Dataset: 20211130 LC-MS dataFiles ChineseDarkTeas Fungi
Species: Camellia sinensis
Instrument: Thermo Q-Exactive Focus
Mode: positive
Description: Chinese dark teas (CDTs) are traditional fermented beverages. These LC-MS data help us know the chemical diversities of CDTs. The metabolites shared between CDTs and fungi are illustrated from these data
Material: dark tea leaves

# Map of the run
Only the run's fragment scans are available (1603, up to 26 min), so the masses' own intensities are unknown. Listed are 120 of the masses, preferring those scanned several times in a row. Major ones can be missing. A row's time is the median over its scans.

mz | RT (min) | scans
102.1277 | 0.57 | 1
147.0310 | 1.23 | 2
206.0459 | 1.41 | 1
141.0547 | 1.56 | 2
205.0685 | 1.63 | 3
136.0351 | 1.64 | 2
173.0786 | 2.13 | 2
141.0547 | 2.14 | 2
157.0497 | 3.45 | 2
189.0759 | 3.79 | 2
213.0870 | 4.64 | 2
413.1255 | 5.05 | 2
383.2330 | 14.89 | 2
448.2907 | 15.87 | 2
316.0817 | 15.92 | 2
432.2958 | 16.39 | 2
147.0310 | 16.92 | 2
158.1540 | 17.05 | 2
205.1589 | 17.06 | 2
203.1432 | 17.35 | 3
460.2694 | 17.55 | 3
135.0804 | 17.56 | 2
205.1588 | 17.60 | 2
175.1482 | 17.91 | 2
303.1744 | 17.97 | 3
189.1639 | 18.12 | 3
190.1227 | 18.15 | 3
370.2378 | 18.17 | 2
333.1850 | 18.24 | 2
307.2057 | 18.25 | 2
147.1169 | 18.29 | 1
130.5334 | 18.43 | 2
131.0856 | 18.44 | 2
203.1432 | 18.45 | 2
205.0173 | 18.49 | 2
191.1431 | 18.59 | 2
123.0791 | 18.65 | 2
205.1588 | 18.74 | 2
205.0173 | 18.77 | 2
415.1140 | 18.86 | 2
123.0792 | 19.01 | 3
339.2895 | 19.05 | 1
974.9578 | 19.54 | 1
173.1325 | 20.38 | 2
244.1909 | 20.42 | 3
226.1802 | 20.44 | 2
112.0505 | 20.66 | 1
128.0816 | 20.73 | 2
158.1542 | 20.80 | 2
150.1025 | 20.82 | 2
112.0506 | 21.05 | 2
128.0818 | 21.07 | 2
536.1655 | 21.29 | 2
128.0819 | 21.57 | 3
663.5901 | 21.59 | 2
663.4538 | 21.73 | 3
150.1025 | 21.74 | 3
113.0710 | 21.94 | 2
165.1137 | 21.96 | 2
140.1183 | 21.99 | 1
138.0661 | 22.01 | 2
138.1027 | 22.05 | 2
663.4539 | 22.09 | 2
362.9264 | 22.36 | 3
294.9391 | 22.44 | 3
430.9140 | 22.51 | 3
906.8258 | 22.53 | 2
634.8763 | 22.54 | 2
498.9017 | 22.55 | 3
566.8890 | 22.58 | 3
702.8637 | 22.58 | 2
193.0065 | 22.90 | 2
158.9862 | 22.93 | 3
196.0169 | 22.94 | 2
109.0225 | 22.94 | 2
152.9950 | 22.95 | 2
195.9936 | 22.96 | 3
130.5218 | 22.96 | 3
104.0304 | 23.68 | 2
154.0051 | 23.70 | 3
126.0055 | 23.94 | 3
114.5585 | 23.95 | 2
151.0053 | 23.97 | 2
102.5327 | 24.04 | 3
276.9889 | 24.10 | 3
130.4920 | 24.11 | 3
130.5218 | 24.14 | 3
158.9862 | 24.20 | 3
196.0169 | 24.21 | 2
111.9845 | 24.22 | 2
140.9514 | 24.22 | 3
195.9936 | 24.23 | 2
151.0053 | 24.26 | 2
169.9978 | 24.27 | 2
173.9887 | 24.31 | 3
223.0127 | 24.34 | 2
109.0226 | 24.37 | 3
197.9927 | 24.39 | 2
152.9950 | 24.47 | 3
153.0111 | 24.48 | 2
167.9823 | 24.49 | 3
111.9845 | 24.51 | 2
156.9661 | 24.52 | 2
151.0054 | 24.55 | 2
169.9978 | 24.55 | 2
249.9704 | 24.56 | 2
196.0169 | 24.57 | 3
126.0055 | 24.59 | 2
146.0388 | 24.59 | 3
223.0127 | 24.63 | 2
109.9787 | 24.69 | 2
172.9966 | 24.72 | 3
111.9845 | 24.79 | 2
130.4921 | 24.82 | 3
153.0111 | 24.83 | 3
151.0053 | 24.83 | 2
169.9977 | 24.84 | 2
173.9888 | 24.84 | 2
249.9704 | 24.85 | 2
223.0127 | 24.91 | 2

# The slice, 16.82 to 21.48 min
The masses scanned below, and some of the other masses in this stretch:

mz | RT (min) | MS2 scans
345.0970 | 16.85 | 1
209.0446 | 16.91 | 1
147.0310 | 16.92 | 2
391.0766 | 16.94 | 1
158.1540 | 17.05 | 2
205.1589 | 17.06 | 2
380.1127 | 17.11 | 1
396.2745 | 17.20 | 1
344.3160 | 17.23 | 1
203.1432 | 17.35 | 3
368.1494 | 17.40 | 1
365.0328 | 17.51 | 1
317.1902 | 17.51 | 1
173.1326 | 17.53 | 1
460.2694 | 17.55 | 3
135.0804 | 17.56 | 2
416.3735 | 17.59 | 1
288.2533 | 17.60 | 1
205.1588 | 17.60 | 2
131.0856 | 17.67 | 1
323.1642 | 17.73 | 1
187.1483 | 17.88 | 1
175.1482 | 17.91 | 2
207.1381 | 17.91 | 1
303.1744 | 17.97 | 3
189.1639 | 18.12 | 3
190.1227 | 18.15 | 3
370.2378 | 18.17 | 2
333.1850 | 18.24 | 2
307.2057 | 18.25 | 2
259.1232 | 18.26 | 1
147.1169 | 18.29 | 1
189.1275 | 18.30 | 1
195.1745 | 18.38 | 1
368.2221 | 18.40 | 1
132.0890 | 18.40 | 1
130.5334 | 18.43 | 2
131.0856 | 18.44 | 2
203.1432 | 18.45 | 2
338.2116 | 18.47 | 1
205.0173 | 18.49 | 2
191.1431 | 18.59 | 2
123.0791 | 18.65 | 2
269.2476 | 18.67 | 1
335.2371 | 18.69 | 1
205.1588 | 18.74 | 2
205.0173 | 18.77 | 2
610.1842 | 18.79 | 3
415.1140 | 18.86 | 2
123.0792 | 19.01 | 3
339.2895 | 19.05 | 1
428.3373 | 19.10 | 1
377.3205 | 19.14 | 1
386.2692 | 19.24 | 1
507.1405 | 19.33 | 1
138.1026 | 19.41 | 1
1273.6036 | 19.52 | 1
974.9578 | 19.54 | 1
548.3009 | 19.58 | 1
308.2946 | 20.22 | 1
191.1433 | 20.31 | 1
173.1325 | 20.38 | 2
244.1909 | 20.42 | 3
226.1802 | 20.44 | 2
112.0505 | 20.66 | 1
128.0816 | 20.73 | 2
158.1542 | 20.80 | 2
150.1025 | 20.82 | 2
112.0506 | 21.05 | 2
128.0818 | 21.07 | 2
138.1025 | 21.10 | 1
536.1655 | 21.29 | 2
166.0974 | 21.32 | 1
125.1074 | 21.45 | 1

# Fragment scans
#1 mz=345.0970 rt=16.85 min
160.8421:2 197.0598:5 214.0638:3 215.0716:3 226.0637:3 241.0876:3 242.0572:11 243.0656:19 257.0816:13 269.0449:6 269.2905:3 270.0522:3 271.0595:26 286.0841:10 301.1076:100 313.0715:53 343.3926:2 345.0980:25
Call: [M+H]+ of C18H16O7. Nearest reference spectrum Trypacidin, COC(=O)C1=CC(=O)C=C(OC)C12Oc1cc(C)cc(OC)c1C2=O; the fit is partial, so an isomer is as likely.
Annotated peaks: 345.0980 = C18H17O7+ (precursor); 313.0715 = C17H13O6+; 301.1076 = C17H17O5+; 257.0816 = C15H13O4+

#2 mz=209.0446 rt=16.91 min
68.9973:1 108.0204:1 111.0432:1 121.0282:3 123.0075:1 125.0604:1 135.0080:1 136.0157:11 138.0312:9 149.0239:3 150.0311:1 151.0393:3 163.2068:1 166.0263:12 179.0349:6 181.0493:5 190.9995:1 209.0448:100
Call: The ion is C10H9O5+. Estimated probability 1.00.
Annotated peaks: 209.0448 = C10H9O5+ (precursor); 181.0493 = C9H9O4+; 179.0349 = C9H7O4+; 166.0263 = C8H6O4+•; 151.0393 = C8H7O3+; 150.0311 = C8H6O3+•; 149.0239 = C8H5O3+; 138.0312 = C7H6O3+•; 136.0157 = C7H4O3+•; 125.0604 = C7H9O2+; 121.0282 = C7H5O2+; 68.9973 = C3HO2+

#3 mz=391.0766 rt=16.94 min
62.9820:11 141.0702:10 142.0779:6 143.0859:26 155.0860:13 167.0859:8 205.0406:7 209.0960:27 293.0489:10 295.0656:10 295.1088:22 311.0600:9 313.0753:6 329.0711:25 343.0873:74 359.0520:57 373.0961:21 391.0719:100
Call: Mass differences fit CH4O to 359.0520. Small ions: 155.0860 C12H11+, 143.0859 C11H11+, 141.0702 C11H9+.

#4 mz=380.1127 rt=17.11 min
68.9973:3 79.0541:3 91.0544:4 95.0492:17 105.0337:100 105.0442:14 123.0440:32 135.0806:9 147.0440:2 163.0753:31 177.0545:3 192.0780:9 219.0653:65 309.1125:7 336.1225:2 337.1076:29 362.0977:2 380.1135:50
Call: Mass differences fit HNCO to 337.1076. Ranked ion formulas (unconfirmed): C21H18NO6+, score 0.78. If C21H18NO6+: assigned ions: 337.1076 C20H17O5+, 309.1125 C19H17O4+, 219.0653 C12H11O4+, 163.0753 C10H11O2+, 135.0806 C9H11O+, 123.0440 C7H7O2+, 105.0337 C7H5O+, 95.0492 C6H7O+.

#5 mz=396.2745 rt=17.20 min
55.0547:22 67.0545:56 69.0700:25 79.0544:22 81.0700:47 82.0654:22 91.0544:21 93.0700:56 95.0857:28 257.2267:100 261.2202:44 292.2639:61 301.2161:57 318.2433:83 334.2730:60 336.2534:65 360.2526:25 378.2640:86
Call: The ion is C22H38NO5+. Estimated probability 0.99.
Annotated peaks: 378.2640 = C22H36NO4+; 336.2534 = C20H34NO3+; 318.2433 = C20H32NO2+; 301.2161 = C20H29O2+; 292.2639 = C19H34NO+; 257.2267 = C19H29+; 95.0857 = C7H11+; 93.0700 = C7H9+; 91.0544 = C7H7+; 82.0654 = C5H8N+; 81.0700 = C6H9+; 79.0544 = C6H7+; 69.0700 = C5H9+; 67.0545 = C5H7+; 55.0547 = C4H7+

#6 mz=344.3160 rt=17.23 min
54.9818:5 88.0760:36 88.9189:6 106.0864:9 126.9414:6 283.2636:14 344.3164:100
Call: [M+H]+ of C20H41NO3; a weak lead is N,N-bis(2-hydroxyethyl)hexadecanamide, CCCCCCCCCCCCCCCC(=O)N(CCO)CCO or something close to it. Estimated probability 0.62.
Annotated peaks: 344.3164 = C20H42NO3+ (precursor); 283.2636 = C18H35O2+; 106.0864 = C4H12NO2+; 88.0760 = C4H10NO+

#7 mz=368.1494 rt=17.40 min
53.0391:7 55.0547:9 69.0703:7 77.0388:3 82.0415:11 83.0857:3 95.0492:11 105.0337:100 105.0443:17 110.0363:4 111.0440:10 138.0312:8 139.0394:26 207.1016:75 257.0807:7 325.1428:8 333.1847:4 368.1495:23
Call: Best ion formula, uncertain: C21H22NO5+. Estimated probability 0.82.
Annotated peaks: 368.1495 = C21H22NO5+ (precursor); 257.0807 = C15H13O4+; 207.1016 = C12H15O3+; 139.0394 = C7H7O3+; 111.0440 = C6H7O2+; 105.0337 = C7H5O+; 95.0492 = C6H7O+; 69.0703 = C5H9+; 55.0547 = C4H7+; 53.0391 = C4H5+

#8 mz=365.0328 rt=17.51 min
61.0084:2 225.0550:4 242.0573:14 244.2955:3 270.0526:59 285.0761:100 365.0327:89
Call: C16H13O8S+; most likely C16H12O8S as [M+H]+. No structure assigned. Estimated probability 0.97. Class: Isoflavonoids.
Annotated peaks: 365.0327 = C16H13O8S+ (precursor); 285.0761 = C16H13O5+; 270.0526 = C15H10O5+•; 242.0573 = C14H10O4+•
Ranked candidates for C16H12O8S [M+H]+: COc1ccc(-c2coc3cc(O)ccc3c2=O)cc1OS(=O)(=O)O (in silico) 6%; COc1cc(-c2coc3cc(O)ccc3c2=O)ccc1OS(=O)(=O)O (in silico) 4%; COc1ccc(-c2coc3cc(OS(=O)(=O)O)ccc3c2=O)cc1O (in silico) 3%; something else 87%

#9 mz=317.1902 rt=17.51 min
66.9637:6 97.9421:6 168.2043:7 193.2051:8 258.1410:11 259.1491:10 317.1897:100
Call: The ion is C23H25O+. A better scan would help confirm this.

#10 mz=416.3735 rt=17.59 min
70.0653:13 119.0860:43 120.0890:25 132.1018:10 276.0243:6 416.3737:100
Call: Best ion formula, uncertain: C24H50NO4+. Estimated probability 0.76.
Annotated peaks: 416.3737 = C24H50NO4+ (precursor); 132.1018 = C6H14NO2+; 119.0860 = C9H11+; 70.0653 = C4H8N+
Ranked candidates: Dilauroyl peroxide, CCCCCCCCCCCC(=O)OOC(=O)CCCCCCCCCCC as [M+NH4]+ 28%; CCCCCCCCCCCCCCCCCC(=O)OCCN(CCO)CCO as [M+H]+ 3%; something else 69%

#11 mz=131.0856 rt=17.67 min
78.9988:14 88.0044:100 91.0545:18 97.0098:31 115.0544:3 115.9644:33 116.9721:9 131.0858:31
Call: Best ion formula, uncertain: C10H11+. Much of the strong signal is not assigned to this ion.

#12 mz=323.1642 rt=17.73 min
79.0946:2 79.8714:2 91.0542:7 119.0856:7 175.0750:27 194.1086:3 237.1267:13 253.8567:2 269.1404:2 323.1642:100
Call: The ion is C21H23O3+. Estimated probability 0.99.
Annotated peaks: 323.1642 = C21H23O3+ (precursor); 194.1086 = C15H14+•; 175.0750 = C11H11O2+; 119.0856 = C9H11+; 91.0542 = C7H7+

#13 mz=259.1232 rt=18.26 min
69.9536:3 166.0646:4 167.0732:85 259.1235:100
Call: C18H15N2+; most likely C18H14N2 as [M+H]+. No structure assigned. Estimated probability 0.88.
Annotated peaks: 259.1235 = C18H15N2+ (precursor); 167.0732 = C12H9N+•; 166.0646 = C12H8N+
Ranked candidates for C18H14N2 [M+H]+: 4-carbazol-9-ylaniline, Nc1ccc(-n2c3ccccc3c3ccccc32)cc1 28%; 2-(9H-carbazol-4-yl)aniline, Nc1ccccc1-c1cccc2[nH]c3ccccc3c12 9%; something else 63%

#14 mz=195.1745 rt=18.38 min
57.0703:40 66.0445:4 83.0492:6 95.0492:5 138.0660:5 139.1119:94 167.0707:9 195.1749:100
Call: The ion is C13H23O+. Estimated probability 0.95.
Annotated peaks: 195.1749 = C13H23O+ (precursor); 139.1119 = C9H15O+; 95.0492 = C6H7O+; 83.0492 = C5H7O+; 57.0703 = C4H9+

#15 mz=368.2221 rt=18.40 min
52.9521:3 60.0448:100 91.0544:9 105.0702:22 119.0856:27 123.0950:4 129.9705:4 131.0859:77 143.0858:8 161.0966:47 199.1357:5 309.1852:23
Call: The ion is C23H30NO3+. Estimated probability 1.00.
Annotated peaks: 309.1852 = C21H25O2+; 161.0966 = C11H13O+; 143.0858 = C11H11+; 131.0859 = C10H11+; 119.0856 = C9H11+; 105.0702 = C8H9+; 91.0544 = C7H7+; 60.0448 = C2H6NO+

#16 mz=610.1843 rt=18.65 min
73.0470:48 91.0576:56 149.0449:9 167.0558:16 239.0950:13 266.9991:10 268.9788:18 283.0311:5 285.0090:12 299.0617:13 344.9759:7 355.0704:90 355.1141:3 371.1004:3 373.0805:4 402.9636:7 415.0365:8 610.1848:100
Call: Likely siloxane background ion. Estimated probability 0.95.

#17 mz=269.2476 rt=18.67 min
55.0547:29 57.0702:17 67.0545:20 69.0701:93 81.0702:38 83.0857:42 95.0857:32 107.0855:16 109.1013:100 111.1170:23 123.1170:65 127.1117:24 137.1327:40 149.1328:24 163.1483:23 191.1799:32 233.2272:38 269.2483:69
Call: C17H33O2+; most likely C17H32O2 as [M+H]+. No structure assigned. Estimated probability 0.86.
Annotated peaks: 269.2483 = C17H33O2+ (precursor); 233.2272 = C17H29+; 191.1799 = C14H23+; 137.1327 = C10H17+; 127.1117 = C8H15O+; 123.1170 = C9H15+; 111.1170 = C8H15+; 109.1013 = C8H13+; 107.0855 = C8H11+; 95.0857 = C7H11+; 83.0857 = C6H11+; 81.0702 = C6H9+; 69.0701 = C5H9+; 67.0545 = C5H7+; 57.0702 = C4H9+; 55.0547 = C4H7+
Ranked candidates for C17H32O2 [M+H]+: CC(O)CC1C(C)(O)CCC2C(C)(C)CCCC21C 16%; something else 84%

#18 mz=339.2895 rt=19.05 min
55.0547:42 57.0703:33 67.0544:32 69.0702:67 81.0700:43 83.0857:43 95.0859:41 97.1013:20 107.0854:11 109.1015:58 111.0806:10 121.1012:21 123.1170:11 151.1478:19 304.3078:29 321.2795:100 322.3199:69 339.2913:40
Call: The ion is C21H39O3+. Estimated probability 1.00.
Annotated peaks: 339.2913 = C21H39O3+ (precursor); 321.2795 = C21H37O2+; 151.1478 = C11H19+; 123.1170 = C9H15+; 121.1012 = C9H13+; 111.0806 = C7H11O+; 109.1015 = C8H13+; 107.0854 = C8H11+; 97.1013 = C7H13+; 95.0859 = C7H11+; 83.0857 = C6H11+; 81.0700 = C6H9+; 69.0702 = C5H9+; 67.0544 = C5H7+; 57.0703 = C4H9+; 55.0547 = C4H7+

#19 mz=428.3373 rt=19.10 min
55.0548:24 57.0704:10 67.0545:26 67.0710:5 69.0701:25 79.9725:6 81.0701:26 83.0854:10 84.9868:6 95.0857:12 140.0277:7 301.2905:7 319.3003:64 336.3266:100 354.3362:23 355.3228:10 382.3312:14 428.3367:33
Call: The ion is C24H46NO5+. Estimated probability 0.93.
Annotated peaks: 428.3367 = C24H46NO5+ (precursor); 382.3312 = C23H44NO3+; 336.3266 = C22H42NO+; 319.3003 = C22H39O+; 301.2905 = C22H37+; 95.0857 = C7H11+; 83.0854 = C6H11+; 81.0701 = C6H9+; 69.0701 = C5H9+; 67.0545 = C5H7+; 57.0704 = C4H9+; 55.0548 = C4H7+

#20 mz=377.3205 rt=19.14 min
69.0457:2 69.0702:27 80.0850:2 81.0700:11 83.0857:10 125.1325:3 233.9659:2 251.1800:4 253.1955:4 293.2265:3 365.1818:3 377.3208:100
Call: The ion is C28H41+. Estimated probability 0.96.
Annotated peaks: 377.3208 = C28H41+ (precursor); 293.2265 = C22H29+; 253.1955 = C19H25+; 251.1800 = C19H23+; 125.1325 = C9H17+; 83.0857 = C6H11+; 81.0700 = C6H9+; 69.0702 = C5H9+

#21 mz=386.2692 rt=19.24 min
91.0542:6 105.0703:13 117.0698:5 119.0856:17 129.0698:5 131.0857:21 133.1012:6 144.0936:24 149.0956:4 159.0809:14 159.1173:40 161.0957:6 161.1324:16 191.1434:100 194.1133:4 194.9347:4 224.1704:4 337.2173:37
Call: C24H36NO3+; most likely C24H32O3 as [M+NH4]+. No structure assigned. Estimated probability 0.95.
Annotated peaks: 337.2173 = C23H29O2+; 191.1434 = C13H19O+; 161.1324 = C12H17+; 161.0957 = C11H13O+; 159.1173 = C12H15+; 159.0809 = C11H11O+; 144.0936 = C11H12+•; 133.1012 = C10H13+; 131.0857 = C10H11+; 129.0698 = C10H9+; 119.0856 = C9H11+; 117.0698 = C9H9+; 105.0703 = C8H9+; 91.0542 = C7H7+

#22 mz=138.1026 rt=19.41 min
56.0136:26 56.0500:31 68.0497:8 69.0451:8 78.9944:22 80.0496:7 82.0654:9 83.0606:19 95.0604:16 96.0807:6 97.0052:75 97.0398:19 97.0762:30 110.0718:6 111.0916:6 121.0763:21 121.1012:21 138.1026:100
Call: The ion is C7H12N3+.

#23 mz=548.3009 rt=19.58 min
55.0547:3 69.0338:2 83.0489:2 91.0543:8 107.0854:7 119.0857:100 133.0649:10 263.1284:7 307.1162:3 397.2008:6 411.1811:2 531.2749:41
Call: Best ion formula, uncertain: C33H42NO6+. Estimated probability 0.90.
Annotated peaks: 531.2749 = C33H39O6+; 397.2008 = C24H29O5+; 263.1284 = C15H19O4+; 133.0649 = C9H9O+; 119.0857 = C9H11+; 107.0854 = C8H11+; 91.0543 = C7H7+

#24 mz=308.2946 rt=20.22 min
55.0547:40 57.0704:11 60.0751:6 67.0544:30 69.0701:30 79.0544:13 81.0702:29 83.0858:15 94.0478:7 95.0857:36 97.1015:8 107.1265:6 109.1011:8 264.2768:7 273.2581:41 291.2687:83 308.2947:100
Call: The ion is C20H38NO+. Estimated probability 0.99.
Annotated peaks: 308.2947 = C20H38NO+ (precursor); 291.2687 = C20H35O+; 273.2581 = C20H33+; 109.1011 = C8H13+; 97.1015 = C7H13+; 95.0857 = C7H11+; 83.0858 = C6H11+; 81.0702 = C6H9+; 79.0544 = C6H7+; 69.0701 = C5H9+; 67.0544 = C5H7+; 57.0704 = C4H9+; 55.0547 = C4H7+

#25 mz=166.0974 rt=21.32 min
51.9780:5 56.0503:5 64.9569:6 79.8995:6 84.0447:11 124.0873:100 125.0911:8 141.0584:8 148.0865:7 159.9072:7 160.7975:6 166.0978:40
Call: C8H12N3O+; most likely C8H11N3O as [M+H]+. No structure assigned. Estimated probability 0.93.
Annotated peaks: 166.0978 = C8H12N3O+ (precursor); 148.0865 = C8H10N3+; 124.0873 = C6H10N3+; 84.0447 = C4H6NO+; 56.0503 = C3H6N+

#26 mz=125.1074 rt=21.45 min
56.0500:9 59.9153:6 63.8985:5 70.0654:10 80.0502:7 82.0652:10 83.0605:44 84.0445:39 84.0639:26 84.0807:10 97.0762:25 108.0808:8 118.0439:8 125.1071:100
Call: The ion is C7H13N2+. Estimated probability 0.98.
Annotated peaks: 125.1071 = C7H13N2+ (precursor); 108.0808 = C7H10N+; 97.0762 = C5H9N2+; 84.0807 = C5H10N+; 83.0605 = C4H7N2+; 82.0652 = C5H8N+; 80.0502 = C5H6N+; 70.0654 = C4H8N+; 56.0500 = C3H6N+

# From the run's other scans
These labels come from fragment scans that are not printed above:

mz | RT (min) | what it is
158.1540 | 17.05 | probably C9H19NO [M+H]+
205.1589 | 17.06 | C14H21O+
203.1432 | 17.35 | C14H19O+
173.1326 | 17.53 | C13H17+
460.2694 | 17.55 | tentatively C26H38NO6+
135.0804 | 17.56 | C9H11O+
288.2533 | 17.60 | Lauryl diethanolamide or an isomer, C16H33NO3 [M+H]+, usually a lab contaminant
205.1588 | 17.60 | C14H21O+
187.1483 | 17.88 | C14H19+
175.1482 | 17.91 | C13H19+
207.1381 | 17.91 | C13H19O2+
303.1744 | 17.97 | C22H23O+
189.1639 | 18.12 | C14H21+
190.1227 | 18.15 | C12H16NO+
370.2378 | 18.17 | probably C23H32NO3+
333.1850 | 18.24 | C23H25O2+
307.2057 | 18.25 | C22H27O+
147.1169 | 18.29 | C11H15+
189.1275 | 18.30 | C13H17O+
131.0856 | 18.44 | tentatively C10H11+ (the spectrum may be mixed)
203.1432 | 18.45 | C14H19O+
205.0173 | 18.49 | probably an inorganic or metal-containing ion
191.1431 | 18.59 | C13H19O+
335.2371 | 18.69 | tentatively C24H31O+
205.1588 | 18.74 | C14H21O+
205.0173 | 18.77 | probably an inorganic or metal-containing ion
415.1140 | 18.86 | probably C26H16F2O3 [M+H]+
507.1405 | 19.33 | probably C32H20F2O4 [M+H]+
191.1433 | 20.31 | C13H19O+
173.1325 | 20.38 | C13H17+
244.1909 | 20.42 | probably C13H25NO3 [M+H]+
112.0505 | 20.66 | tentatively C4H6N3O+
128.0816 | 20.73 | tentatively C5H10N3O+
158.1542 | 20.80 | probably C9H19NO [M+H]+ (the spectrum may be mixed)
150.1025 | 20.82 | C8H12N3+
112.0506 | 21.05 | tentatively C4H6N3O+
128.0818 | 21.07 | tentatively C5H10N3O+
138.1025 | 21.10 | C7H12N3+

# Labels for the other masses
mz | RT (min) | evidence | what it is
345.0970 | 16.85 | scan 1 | tentatively Trypacidin or an isomer, C18H16O7 [M+H]+
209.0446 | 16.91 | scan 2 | C10H9O5+
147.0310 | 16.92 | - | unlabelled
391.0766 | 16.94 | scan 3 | unlabelled
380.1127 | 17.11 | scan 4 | unlabelled
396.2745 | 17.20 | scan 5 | C22H38NO5+
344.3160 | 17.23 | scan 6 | tentatively N,N-bis(2-hydroxyethyl)hexadecanamide or an isomer, C20H41NO3 [M+H]+, usually a lab contaminant
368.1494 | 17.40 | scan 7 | tentatively C21H22NO5+
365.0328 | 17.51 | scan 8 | probably C16H12O8S [M+H]+
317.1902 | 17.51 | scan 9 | probably C23H25O+
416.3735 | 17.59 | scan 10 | tentatively C24H50NO4+
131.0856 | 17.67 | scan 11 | tentatively C10H11+ (the spectrum may be mixed)
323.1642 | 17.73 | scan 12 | C21H23O3+
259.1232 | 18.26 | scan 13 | probably C18H14N2 [M+H]+
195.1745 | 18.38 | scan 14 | C13H23O+
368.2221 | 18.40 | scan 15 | C23H30NO3+
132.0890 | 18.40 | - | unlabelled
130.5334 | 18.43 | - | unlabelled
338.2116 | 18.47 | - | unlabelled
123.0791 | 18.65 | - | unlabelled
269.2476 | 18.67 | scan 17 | probably C17H32O2 [M+H]+
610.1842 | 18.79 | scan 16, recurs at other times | probably a siloxane background ion (perhaps background, or a peak's tail)
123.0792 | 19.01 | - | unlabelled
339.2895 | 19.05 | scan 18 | C21H39O3+
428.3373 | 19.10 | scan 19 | C24H46NO5+
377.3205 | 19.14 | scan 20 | C28H41+
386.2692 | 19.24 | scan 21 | probably C24H32O3 [M+NH4]+
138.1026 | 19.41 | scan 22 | probably C7H12N3+
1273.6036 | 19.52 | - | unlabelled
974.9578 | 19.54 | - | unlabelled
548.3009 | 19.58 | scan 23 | tentatively C33H42NO6+
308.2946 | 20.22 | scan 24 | C20H38NO+
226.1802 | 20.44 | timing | probably [M+H-H2O]+ of the molecule that gives 244.1909 (C13H25NO3)
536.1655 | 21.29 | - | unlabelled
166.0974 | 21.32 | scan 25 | probably C8H11N3O [M+H]+
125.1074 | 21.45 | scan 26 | C7H13N2+

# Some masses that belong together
- At 20.42 min, 2 masses probably come from one molecule, C13H25NO3: 244.1909 [M+H]+ and 226.1802 [M+H-H2O]+.